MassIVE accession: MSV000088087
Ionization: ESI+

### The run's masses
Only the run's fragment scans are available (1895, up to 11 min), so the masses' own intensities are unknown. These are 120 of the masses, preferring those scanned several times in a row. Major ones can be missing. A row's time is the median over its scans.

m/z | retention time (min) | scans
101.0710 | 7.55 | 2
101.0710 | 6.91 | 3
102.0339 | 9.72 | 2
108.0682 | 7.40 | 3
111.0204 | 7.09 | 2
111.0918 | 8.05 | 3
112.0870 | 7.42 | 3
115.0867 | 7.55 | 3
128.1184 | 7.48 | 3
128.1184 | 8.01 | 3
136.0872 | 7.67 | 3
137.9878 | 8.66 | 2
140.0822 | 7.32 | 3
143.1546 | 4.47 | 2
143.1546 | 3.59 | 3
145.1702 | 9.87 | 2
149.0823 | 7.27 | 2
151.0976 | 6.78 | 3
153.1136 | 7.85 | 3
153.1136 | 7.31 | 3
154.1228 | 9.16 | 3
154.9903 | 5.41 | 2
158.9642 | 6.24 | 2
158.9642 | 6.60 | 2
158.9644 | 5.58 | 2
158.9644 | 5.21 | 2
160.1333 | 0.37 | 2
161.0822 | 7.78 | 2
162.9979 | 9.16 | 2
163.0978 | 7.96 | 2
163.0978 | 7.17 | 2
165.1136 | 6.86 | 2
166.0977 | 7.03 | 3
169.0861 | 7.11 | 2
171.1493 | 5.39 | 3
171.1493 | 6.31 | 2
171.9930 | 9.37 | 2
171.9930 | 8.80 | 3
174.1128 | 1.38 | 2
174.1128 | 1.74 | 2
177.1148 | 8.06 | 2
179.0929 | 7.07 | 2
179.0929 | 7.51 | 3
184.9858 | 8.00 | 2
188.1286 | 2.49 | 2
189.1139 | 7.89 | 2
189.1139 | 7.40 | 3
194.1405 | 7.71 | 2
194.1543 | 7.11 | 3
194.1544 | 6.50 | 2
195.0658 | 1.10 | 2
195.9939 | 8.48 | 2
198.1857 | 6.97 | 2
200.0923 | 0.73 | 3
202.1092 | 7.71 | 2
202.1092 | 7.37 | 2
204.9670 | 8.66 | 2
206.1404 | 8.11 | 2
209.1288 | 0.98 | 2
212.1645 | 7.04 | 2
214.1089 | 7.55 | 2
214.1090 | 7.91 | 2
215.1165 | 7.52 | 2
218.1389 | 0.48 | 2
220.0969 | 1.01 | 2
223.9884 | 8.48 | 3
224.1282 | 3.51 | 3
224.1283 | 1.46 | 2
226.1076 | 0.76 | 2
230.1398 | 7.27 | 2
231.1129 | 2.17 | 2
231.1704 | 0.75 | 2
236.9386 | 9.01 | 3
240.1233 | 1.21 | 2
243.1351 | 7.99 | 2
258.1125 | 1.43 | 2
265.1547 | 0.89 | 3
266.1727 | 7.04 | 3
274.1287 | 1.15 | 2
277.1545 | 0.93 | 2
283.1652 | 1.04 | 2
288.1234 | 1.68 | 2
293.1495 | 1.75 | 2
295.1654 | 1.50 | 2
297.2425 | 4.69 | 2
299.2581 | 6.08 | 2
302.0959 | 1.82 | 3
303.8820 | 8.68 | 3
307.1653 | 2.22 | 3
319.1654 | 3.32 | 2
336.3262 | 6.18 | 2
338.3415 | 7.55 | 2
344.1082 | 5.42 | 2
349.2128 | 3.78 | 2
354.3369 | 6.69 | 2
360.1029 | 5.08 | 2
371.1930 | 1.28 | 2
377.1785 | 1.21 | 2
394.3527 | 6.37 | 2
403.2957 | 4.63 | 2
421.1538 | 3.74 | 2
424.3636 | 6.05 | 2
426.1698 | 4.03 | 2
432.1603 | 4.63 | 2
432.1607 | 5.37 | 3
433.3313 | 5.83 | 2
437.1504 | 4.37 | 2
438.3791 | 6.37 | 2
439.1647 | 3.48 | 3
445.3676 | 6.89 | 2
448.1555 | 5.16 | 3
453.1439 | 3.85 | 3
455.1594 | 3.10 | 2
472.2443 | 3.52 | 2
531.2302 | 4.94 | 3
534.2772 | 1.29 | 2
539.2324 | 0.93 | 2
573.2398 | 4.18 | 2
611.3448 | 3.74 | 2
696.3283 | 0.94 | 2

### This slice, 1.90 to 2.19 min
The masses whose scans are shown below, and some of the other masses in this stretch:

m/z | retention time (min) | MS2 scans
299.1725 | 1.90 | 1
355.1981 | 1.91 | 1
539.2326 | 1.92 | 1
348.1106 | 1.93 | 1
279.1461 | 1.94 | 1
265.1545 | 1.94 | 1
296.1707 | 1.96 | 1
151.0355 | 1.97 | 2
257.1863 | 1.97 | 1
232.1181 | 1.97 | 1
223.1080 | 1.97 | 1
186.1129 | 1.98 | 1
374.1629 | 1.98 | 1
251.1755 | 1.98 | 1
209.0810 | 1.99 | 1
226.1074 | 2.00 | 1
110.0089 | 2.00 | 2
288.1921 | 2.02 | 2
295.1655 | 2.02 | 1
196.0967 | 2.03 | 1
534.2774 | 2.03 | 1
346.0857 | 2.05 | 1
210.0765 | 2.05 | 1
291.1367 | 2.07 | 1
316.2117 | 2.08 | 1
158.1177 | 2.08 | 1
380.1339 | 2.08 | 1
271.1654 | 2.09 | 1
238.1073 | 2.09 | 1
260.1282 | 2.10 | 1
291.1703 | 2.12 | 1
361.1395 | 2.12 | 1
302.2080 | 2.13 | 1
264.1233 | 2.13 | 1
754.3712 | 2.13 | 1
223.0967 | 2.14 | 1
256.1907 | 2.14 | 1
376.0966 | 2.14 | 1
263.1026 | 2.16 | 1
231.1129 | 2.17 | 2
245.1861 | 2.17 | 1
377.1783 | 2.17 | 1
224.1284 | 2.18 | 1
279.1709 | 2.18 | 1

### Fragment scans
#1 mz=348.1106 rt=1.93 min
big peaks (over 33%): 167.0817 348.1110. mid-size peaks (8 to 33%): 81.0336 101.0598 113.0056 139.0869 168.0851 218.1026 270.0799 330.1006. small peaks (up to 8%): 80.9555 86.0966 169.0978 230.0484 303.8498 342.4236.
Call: Mass differences fit H2O to 330.1006. Fragments with one fitting formula: 169.0978 C8H13N2O2+, 167.0817 C8H11N2O2+, 139.0869 C7H11N2O+, 101.0598 C5H9O2+, 86.0966 C5H12N+, 81.0336 C5H5O+. Tentative formulas, best first: C17H19ClN3O3+, score 0.15. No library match.

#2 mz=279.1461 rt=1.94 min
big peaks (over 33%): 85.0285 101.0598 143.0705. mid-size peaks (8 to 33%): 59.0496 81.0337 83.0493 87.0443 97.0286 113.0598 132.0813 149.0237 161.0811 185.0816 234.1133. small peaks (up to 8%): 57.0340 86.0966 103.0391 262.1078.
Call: Fragments with one fitting formula: 161.0811 C7H13O4+, 143.0705 C7H11O3+, 132.0813 C9H10N+, 113.0598 C6H9O2+, 103.0391 C4H7O3+, 101.0598 C5H9O2+, 87.0443 C4H7O2+, 86.0966 C5H12N+, 85.0285 C4H5O2+, 83.0493 C5H7O+, 81.0337 C5H5O+, 59.0496 C3H7O+, 57.0340 C3H5O+. No confident formula. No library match.

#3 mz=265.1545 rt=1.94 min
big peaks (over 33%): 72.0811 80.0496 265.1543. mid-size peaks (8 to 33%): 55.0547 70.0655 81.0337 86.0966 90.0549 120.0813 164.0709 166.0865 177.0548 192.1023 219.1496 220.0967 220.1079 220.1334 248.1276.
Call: Ion C14H21N2O3+, likely [M+H]+ of C14H20N2O3; structure open. Confidence 0.84. Likely class: Carboxylic acids and derivatives.
Possible structures for C14H20N2O3 [M+H]+ (probability): Valylphenylalanine, CC(C)C(N)C(=O)NC(Cc1ccccc1)C(=O)O, p=0.22; something else, p=0.78
Fragment ions: 55.0547 C4H7+; 70.0655 C4H8N+; 72.0811 C4H10N+; 80.0496 C5H6N+; 81.0337 C5H5O+; 86.0966 C5H12N+; 90.0549 C3H8NO2+; 120.0813 C8H10N+; 164.0709 C9H10NO2+; 166.0865 C9H12NO2+; 177.0548 C10H9O3+; 192.1023 C11H14NO2+; 219.1496 C13H19N2O+; 220.0967 C12H14NO3+; 220.1334 C13H18NO2+; 248.1276 C14H18NO3+; 265.1543 C14H21N2O3+ precursor

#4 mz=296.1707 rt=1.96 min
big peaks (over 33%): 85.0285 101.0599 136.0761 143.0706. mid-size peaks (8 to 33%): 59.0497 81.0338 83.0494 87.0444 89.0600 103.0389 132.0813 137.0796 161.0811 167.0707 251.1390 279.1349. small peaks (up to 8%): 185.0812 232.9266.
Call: Composition C12H26NO7+; not identified further. A better scan would help confirm this. Confidence 0.91.
Fragment ions: 59.0497 C3H7O+; 81.0338 C5H5O+; 83.0494 C5H7O+; 85.0285 C4H5O2+; 87.0444 C4H7O2+; 89.0600 C4H9O2+; 101.0599 C5H9O2+; 103.0389 C4H7O3+; 143.0706 C7H11O3+; 161.0811 C7H13O4+; 167.0707 C9H11O3+; 185.0812 C9H13O4+

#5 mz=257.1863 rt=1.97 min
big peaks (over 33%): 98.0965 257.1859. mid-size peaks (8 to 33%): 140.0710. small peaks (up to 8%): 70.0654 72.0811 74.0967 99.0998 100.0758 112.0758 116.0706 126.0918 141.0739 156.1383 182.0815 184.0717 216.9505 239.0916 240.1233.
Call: Ion C13H25N2O3+, likely [M+H]+ of C13H24N2O3; structure open. Confidence 0.92. Likely class: Carboxylic acids and derivatives.
Fragment ions: 98.0965 C6H12N+; 112.0758 C6H10NO+; 140.0710 C7H10NO2+; 156.1383 C9H18NO+; 257.1859 C13H25N2O3+ precursor

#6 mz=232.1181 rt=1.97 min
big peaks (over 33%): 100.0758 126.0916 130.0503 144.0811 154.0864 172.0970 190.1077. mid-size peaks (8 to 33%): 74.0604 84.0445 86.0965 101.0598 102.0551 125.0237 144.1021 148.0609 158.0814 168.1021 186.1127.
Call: Ion C10H18NO5+, likely [M+H]+ of C10H17NO5; structure open. Confidence 0.92. Likely class: Carboxylic acids and derivatives.
Fragment ions: 74.0604 C3H8NO+; 84.0445 C4H6NO+; 86.0965 C5H12N+; 100.0758 C5H10NO+; 101.0598 C5H9O2+; 102.0551 C4H8NO2+; 125.0237 C6H5O3+; 126.0916 C7H12NO+; 130.0503 C5H8NO3+; 144.1021 C7H14NO2+; 148.0609 C5H10NO4+; 154.0864 C8H12NO2+; 158.0814 C7H12NO3+; 168.1021 C9H14NO2+; 172.0970 C8H14NO3+; 186.1127 C9H16NO3+; 190.1077 C8H16NO4+

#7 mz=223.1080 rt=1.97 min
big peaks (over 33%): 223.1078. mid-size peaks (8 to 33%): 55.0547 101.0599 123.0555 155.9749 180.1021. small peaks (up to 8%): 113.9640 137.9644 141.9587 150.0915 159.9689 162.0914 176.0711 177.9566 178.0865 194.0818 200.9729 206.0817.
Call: Composition C11H15N2O3+; not identified further. Confidence 0.95.
Fragment ions: 55.0547 C4H7+; 101.0599 C5H9O2+; 123.0555 C6H7N2O+; 150.0915 C9H12NO+; 162.0914 C10H12NO+; 176.0711 C10H10NO2+; 178.0865 C10H12NO2+; 180.1021 C10H14NO2+; 194.0818 C10H12NO3+; 206.0817 C11H12NO3+; 223.1078 C11H15N2O3+ precursor

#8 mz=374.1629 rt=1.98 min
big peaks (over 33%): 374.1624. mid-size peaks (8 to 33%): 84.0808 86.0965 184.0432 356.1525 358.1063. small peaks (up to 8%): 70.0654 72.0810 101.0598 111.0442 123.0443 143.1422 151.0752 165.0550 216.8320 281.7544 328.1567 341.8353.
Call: Mass differences fit H2O to 356.1525, CH2O2 to 328.1567. Fragments with one fitting formula: 123.0443 C7H7O2+, 111.0442 C6H7O2+, 101.0598 C5H9O2+, 86.0965 C5H12N+, 84.0808 C5H10N+, 72.0810 C4H10N+, 70.0654 C4H8N+. Often a marker: 86.0965 (leucine or isoleucine immonium), 84.0808 (lysine or pipecolate immonium), 70.0654 (proline immonium); isomers are possible. No confident formula. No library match.

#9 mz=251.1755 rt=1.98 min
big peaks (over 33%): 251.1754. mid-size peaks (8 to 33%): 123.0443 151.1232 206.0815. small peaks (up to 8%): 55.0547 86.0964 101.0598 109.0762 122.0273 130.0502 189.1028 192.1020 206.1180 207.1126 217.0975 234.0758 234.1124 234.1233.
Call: Ion formula probably C14H23N2O2+. Confidence 0.73.
Fragment ions: 55.0547 C4H7+; 86.0964 C5H12N+; 101.0598 C5H9O2+; 109.0762 C6H9N2+; 123.0443 C7H7O2+; 151.1232 C9H15N2+; 189.1028 C11H13N2O+; 192.1020 C11H14NO2+; 206.1180 C12H16NO2+; 207.1126 C11H15N2O2+; 251.1754 C14H23N2O2+ precursor

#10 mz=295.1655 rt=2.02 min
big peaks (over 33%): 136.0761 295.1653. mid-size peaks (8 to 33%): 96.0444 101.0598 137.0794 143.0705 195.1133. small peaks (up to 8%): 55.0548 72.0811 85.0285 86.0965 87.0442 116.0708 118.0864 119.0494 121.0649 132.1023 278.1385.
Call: Formula C15H22N2O4, ion [M+H]+. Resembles H-Tyr-Leu-OH (CC(C)CC(NC(=O)C(N)Cc1ccc(O)cc1)C(=O)O) but not peak for peak; possibly an isomer. The isomer H-Tyr-Ile-OH (CCC(C)C(NC(=O)C(N)Cc1ccc(O)cc1)C(=O)O) fits about as well. Belongs to Organic acids and derivatives > Carboxylic acids and derivatives.
Fragment ions: 86.0965 C5H12N+; 119.0494 C8H7O+; 121.0649 C8H9O+; 132.1023 C6H14NO2+; 136.0761 C8H10NO+; 278.1385 C15H20NO4+; 295.1653 C15H23N2O4+ precursor

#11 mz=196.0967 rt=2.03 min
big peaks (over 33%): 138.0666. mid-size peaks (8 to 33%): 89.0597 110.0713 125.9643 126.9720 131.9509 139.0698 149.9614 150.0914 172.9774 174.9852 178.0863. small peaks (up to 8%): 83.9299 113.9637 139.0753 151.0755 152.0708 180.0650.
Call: Ion formula probably C10H14NO3+.

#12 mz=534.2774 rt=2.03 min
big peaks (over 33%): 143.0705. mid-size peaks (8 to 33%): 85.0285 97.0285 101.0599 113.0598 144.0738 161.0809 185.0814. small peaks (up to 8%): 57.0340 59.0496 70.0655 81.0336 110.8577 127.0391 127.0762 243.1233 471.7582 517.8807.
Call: Ion formula probably C21H44NO14+. Confidence 0.66.
Fragment ions: 57.0340 C3H5O+; 81.0336 C5H5O+; 85.0285 C4H5O2+; 97.0285 C5H5O2+; 101.0599 C5H9O2+; 113.0598 C6H9O2+; 127.0391 C6H7O3+; 143.0705 C7H11O3+; 161.0809 C7H13O4+; 185.0814 C9H13O4+; 243.1233 C12H19O5+

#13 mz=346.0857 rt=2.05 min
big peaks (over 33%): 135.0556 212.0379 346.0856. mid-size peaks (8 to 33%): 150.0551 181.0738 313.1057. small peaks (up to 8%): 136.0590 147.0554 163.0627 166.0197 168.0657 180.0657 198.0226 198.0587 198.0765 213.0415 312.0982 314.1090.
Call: Ion C16H16N3O4S+, likely [M+H]+ of C16H15N3O4S; structure open. Confidence 0.99. Likely class: Benzimidazoles.
Possible structures for C16H15N3O4S [M+H]+ (probability): COc1c(C(=O)O)cnc(CSc2nc3ccc(O)cc3[nH]2)c1C (in silico), p=0.19; something else, p=0.81
Fragment ions: 135.0556 C7H7N2O+; 150.0551 C8H8NO2+; 180.0657 C9H10NO3+; 198.0765 C9H12NO4+; 212.0379 C9H10NO3S+; 312.0982 C16H14N3O4+; 313.1057 C16H15N3O4+•; 346.0856 C16H16N3O4S+ precursor

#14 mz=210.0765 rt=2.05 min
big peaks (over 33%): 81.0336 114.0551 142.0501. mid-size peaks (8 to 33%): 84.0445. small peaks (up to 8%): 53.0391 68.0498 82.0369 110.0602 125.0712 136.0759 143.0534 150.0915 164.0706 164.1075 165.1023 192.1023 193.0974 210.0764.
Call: [M+H]+ of C10H11NO4; best candidate, uncertain: 1-(furan-2-ylmethyl)-5-oxopyrrolidine-2-carboxylic acid, O=C(O)C1CCC(=O)N1Cc1ccco1. Confidence 0.64. Likely class: Carboxylic acids and derivatives.
Possible structures for C10H11NO4 [M+H]+ (probability): 1-(furan-2-ylmethyl)-5-oxopyrrolidine-2-carboxylic acid, O=C(O)C1CCC(=O)N1Cc1ccco1, p=0.64; 1-(2-furylmethyl)-5-oxopyrrolidine-3-carboxylic acid, O=C(O)C1CC(=O)N(Cc2ccco2)C1, p=0.06; 5-oxo-1-(2H-pyran-2-yl)pyrrolidine-2-carboxylic acid, O=C(O)C1CCC(=O)N1C1C=CC=CO1, p=0.03; something else, p=0.27
Fragment ions: 68.0498 C4H6N+; 81.0336 C5H5O+; 84.0445 C4H6NO+; 114.0551 C5H8NO2+; 142.0501 C6H8NO3+; 210.0764 C10H12NO4+ precursor

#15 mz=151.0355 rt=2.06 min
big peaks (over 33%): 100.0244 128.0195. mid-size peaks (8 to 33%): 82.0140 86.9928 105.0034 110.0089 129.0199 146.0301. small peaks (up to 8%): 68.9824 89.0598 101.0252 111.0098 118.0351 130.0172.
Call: Reads as magnesium adduct ion (MgC5H7N2O2+). Confidence 0.79.

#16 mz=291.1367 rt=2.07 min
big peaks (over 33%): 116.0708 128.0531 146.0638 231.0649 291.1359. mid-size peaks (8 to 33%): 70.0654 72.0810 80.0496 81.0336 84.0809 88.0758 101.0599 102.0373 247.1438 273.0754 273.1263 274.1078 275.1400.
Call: Mass differences fit H2O to 273.1263. Fragments with one fitting formula: 116.0708 C5H10NO2+, 101.0599 C5H9O2+, 88.0758 C4H10NO+, 84.0809 C5H10N+, 81.0336 C5H5O+, 80.0496 C5H6N+, 72.0810 C4H10N+, 70.0654 C4H8N+. Often a marker: 70.0654 (proline immonium); isomers are possible. No confident formula. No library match.

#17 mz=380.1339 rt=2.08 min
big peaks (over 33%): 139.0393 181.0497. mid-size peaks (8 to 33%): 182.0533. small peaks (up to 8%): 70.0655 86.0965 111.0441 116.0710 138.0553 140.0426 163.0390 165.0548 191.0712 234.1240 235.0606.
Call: Ion C18H22NO8+, likely [M+NH4]+ of C18H18O8; structure open. Confidence 0.98.
Fragment ions: 111.0441 C6H7O2+; 139.0393 C7H7O3+; 163.0390 C9H7O3+; 165.0548 C9H9O3+; 181.0497 C9H9O4+; 235.0606 C12H11O5+

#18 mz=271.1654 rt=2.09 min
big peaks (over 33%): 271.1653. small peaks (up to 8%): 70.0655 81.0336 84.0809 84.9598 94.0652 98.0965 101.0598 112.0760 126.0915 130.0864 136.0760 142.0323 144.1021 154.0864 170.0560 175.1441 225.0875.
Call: Ion formula probably C13H23N2O4+. Confidence 0.80.
Fragment ions: 70.0655 C4H8N+; 81.0336 C5H5O+; 84.0809 C5H10N+; 94.0652 C6H8N+; 98.0965 C6H12N+; 101.0598 C5H9O2+; 112.0760 C6H10NO+; 126.0915 C7H12NO+; 130.0864 C6H12NO2+; 136.0760 C8H10NO+; 144.1021 C7H14NO2+; 154.0864 C8H12NO2+; 175.1441 C8H19N2O2+; 271.1653 C13H23N2O4+ precursor

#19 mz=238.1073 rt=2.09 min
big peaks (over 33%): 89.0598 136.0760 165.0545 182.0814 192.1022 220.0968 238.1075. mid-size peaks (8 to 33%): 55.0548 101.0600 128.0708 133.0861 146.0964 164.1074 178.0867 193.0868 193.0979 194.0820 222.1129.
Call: Composition C12H16NO4+; not identified further. Confidence 1.00. Likely class: Carboxylic acids and derivatives.
Fragment ions: 55.0548 C4H7+; 89.0598 C4H9O2+; 101.0600 C5H9O2+; 128.0708 C6H10NO2+; 133.0861 C6H13O3+; 136.0760 C8H10NO+; 146.0964 C10H12N+; 164.1074 C10H14NO+; 165.0545 C9H9O3+; 178.0867 C10H12NO2+; 182.0814 C9H12NO3+; 192.1022 C11H14NO2+; 193.0868 C11H13O3+; 194.0820 C10H12NO3+; 220.0968 C12H14NO3+; 238.1075 C12H16NO4+ precursor

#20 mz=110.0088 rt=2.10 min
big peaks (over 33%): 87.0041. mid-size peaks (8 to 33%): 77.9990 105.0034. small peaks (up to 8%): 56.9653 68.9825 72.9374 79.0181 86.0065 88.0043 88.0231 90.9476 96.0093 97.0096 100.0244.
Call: Reads as magnesium adduct ion (MgC3H4NO2+). Confidence 0.94.

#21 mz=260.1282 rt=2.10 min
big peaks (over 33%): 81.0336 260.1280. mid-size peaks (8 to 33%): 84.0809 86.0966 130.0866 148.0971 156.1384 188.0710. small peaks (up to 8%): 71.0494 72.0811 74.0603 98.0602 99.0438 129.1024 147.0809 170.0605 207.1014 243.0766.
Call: Composition C15H18NO3+; not identified further. Confidence 0.98.
Fragment ions: 71.0494 C4H7O+; 72.0811 C4H10N+; 74.0603 C3H8NO+; 81.0336 C5H5O+; 84.0809 C5H10N+; 86.0966 C5H12N+; 98.0602 C5H8NO+; 99.0438 C5H7O2+; 130.0866 C6H12NO2+; 147.0809 C10H11O+; 170.0605 C11H8NO+; 188.0710 C11H10NO2+; 207.1014 C12H15O3+; 260.1280 C15H18NO3+ precursor

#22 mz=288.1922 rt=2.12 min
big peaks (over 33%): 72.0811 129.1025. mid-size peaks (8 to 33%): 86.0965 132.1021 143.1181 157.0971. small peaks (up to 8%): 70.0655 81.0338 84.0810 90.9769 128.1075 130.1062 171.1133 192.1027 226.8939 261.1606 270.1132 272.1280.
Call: Ion C13H26N3O4+, likely [M+H]+ of C13H25N3O4; structure open. Confidence 0.96. Likely class: Carboxylic acids and derivatives.
Possible structures for C13H25N3O4 [M+H]+ (probability): Gly-Val-Leu, CC(C)CC(NC(=O)C(NC(=O)CN)C(C)C)C(=O)O, p=0.32; Gly-Val-Ile, CCC(C)C(NC(=O)C(NC(=O)CN)C(C)C)C(=O)O, p=0.07; something else, p=0.61
Fragment ions: 70.0655 C4H8N+; 72.0811 C4H10N+; 81.0338 C5H5O+; 84.0810 C5H10N+; 86.0965 C5H12N+; 129.1025 C6H13N2O+; 132.1021 C6H14NO2+; 143.1181 C7H15N2O+; 157.0971 C7H13N2O2+

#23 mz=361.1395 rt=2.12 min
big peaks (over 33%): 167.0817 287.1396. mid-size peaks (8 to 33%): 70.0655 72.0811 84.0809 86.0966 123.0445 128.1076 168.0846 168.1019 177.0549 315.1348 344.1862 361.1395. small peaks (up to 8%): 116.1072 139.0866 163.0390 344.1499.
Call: Ion formula probably C18H21N2O6+. Confidence 0.63.
Possible structures for C18H20N2O6 [M+H]+ (probability): COc1cc(C=CC(=O)OCC2NC(=O)C3CCCN3C2=O)ccc1O (in silico), p=0.08; 3-Methoxytyramine BX, COc1cc(CCN=CC=C2C=C(C(=O)O)NC(C(=O)O)C2)ccc1O, p=0.03; something else, p=0.89
Fragment ions: 70.0655 C4H8N+; 72.0811 C4H10N+; 84.0809 C5H10N+; 86.0966 C5H12N+; 116.1072 C6H14NO+; 123.0445 C7H7O2+; 128.1076 C7H14NO+; 139.0866 C7H11N2O+; 163.0390 C9H7O3+; 167.0817 C8H11N2O2+; 168.1019 C9H14NO2+; 177.0549 C10H9O3+; 287.1396 C16H19N2O3+; 315.1348 C17H19N2O4+; 361.1395 C18H21N2O6+ precursor

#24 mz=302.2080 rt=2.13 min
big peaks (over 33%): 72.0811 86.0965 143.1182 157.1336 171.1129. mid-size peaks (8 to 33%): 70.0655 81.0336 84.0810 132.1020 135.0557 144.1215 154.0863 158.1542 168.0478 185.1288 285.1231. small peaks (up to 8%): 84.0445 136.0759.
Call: Ion C14H28N3O4+, likely [M+H]+ of C14H27N3O4; structure open. Confidence 0.94.
Possible structures for C14H27N3O4 [M+H]+ (probability): Ala-Val-Ile, CCC(C)C(NC(=O)C(NC(=O)C(C)N)C(C)C)C(=O)O, p=0.17; Ala-Val-Leu, CC(C)CC(NC(=O)C(NC(=O)C(C)N)C(C)C)C(=O)O, p=0.12; something else, p=0.71
Fragment ions: 70.0655 C4H8N+; 72.0811 C4H10N+; 81.0336 C5H5O+; 84.0445 C4H6NO+; 84.0810 C5H10N+; 86.0965 C5H12N+; 132.1020 C6H14NO2+; 135.0557 C7H7N2O+; 136.0759 C8H10NO+; 143.1182 C7H15N2O+; 154.0863 C8H12NO2+; 157.1336 C8H17N2O+; 158.1542 C9H20NO+; 171.1129 C8H15N2O2+; 185.1288 C9H17N2O2+

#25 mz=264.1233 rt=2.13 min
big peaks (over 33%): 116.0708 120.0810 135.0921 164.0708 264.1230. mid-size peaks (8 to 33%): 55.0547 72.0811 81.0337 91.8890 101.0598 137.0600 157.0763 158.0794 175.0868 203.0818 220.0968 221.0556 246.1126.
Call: Ion formula probably C14H18NO4+. Possibly formed in the source. Confidence 0.51.
Fragment ions: 55.0547 C4H7+; 72.0811 C4H10N+; 81.0337 C5H5O+; 101.0598 C5H9O2+; 116.0708 C5H10NO2+; 120.0810 C8H10N+; 137.0600 C8H9O2+; 164.0708 C9H10NO2+; 220.0968 C12H14NO3+; 246.1126 C14H16NO3+; 264.1230 C14H18NO4+ precursor

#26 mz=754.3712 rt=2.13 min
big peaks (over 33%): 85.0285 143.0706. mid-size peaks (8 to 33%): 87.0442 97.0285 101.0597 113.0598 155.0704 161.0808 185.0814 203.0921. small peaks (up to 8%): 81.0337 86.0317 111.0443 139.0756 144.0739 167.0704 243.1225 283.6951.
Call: Fragments with one fitting formula: 161.0808 C7H13O4+, 155.0704 C8H11O3+, 143.0706 C7H11O3+, 113.0598 C6H9O2+, 111.0443 C6H7O2+, 101.0597 C5H9O2+, 97.0285 C5H5O2+, 87.0442 C4H7O2+, 85.0285 C4H5O2+. Tentative formulas, best first: C30H60NO20+, score 0.48. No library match.

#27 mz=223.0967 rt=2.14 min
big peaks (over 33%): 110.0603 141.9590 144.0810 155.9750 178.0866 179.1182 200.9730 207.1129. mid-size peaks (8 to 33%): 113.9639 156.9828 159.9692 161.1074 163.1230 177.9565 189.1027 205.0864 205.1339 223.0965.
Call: Ion formula probably C12H15O4+. Another ion of the same compound would help confirm this. Much of the strong signal is not assigned to this ion.

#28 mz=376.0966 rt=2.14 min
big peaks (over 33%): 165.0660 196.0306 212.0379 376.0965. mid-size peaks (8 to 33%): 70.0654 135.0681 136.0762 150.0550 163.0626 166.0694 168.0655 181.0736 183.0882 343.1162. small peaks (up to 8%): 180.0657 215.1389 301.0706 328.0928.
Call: Ion C17H18N3O5S+, likely [M+H]+ of C17H17N3O5S; structure open. Confidence 0.91. Likely class: Benzimidazoles.
Fragment ions: 70.0654 C4H8N+; 135.0681 C8H9NO+•; 136.0762 C8H10NO+; 150.0550 C8H8NO2+; 163.0626 C9H9NO2+•; 165.0660 C8H9N2O2+; 168.0655 C8H10NO3+; 180.0657 C9H10NO3+; 181.0736 C9H11NO3+•; 212.0379 C9H10NO3S+; 328.0928 C16H14N3O5+; 343.1162 C17H17N3O5+•; 376.0965 C17H18N3O5S+ precursor

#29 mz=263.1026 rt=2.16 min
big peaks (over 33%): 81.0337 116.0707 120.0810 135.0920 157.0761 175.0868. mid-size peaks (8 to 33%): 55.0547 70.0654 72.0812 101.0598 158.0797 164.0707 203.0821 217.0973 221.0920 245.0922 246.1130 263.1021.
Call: Composition C13H15N2O4+; not identified further. Confidence 0.99.
Fragment ions: 55.0547 C4H7+; 70.0654 C4H8N+; 72.0812 C4H10N+; 81.0337 C5H5O+; 101.0598 C5H9O2+; 116.0707 C5H10NO2+; 120.0810 C8H10N+; 135.0920 C8H11N2+; 157.0761 C10H9N2+; 164.0707 C9H10NO2+; 175.0868 C10H11N2O+; 203.0821 C11H11N2O2+; 217.0973 C12H13N2O2+; 221.0920 C11H13N2O3+; 245.0922 C13H13N2O3+; 263.1021 C13H15N2O4+ precursor

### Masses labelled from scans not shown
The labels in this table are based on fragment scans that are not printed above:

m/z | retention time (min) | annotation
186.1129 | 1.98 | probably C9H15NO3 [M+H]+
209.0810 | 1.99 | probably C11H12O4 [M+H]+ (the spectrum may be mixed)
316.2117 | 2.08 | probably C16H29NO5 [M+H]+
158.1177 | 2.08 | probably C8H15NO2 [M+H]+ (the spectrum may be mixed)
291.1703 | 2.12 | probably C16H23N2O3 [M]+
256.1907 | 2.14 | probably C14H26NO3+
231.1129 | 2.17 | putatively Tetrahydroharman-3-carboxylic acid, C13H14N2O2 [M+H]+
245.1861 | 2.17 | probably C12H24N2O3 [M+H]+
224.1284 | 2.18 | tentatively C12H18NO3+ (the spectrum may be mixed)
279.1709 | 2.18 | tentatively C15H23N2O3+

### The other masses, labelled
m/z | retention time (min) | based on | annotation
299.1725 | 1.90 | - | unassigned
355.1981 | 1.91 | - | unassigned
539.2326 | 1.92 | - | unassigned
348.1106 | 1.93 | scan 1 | unassigned
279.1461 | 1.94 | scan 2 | unassigned
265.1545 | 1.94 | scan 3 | probably C14H20N2O3 [M+H]+
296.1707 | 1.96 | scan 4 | probably C12H26NO7+
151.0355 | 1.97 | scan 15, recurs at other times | probably a magnesium adduct ion (perhaps background, or a peak's tail)
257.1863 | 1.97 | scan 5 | probably C13H24N2O3 [M+H]+
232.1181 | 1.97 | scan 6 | probably C10H17NO5 [M+H]+
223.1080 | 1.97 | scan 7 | C11H15N2O3+
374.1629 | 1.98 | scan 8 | unassigned
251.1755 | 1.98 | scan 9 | tentatively C14H23N2O2+
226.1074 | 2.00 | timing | probably [M+NH4]+ of the molecule that gives 209.0810 (C11H12O4)
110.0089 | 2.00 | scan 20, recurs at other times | probably a magnesium adduct ion (perhaps background, or a peak's tail)
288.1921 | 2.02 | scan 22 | probably C13H25N3O4 [M+H]+
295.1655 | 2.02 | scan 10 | tentatively H-Tyr-Leu-OH or an isomer, C15H22N2O4 [M+H]+
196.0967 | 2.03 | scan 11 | tentatively C10H14NO3+
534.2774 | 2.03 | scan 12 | tentatively C21H44NO14+
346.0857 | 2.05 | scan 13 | probably C16H15N3O4S [M+H]+
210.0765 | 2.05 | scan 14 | tentatively 1-(furan-2-ylmethyl)-5-oxopyrrolidine-2-carboxylic acid, C10H11NO4 [M+H]+
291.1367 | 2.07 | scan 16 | unassigned
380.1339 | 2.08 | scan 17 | probably C18H18O8 [M+NH4]+
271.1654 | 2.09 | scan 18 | tentatively C13H23N2O4+
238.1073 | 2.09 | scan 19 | C12H16NO4+
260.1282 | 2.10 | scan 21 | C15H18NO3+
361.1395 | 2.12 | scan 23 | tentatively C18H21N2O6+
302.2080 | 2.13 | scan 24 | probably C14H27N3O4 [M+H]+
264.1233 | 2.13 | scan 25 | tentatively C14H18NO4+
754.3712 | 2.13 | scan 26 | unassigned
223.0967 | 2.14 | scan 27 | tentatively C12H15O4+ (the spectrum may be mixed)
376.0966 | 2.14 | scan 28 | probably C17H17N3O5S [M+H]+
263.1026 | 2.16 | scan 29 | C13H15N2O4+
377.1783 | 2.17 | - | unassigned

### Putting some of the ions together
- At 1.99 min, 2 masses probably come from one molecule, C11H12O4: 209.0810 [M+H]+ and 226.1074 [M+NH4]+.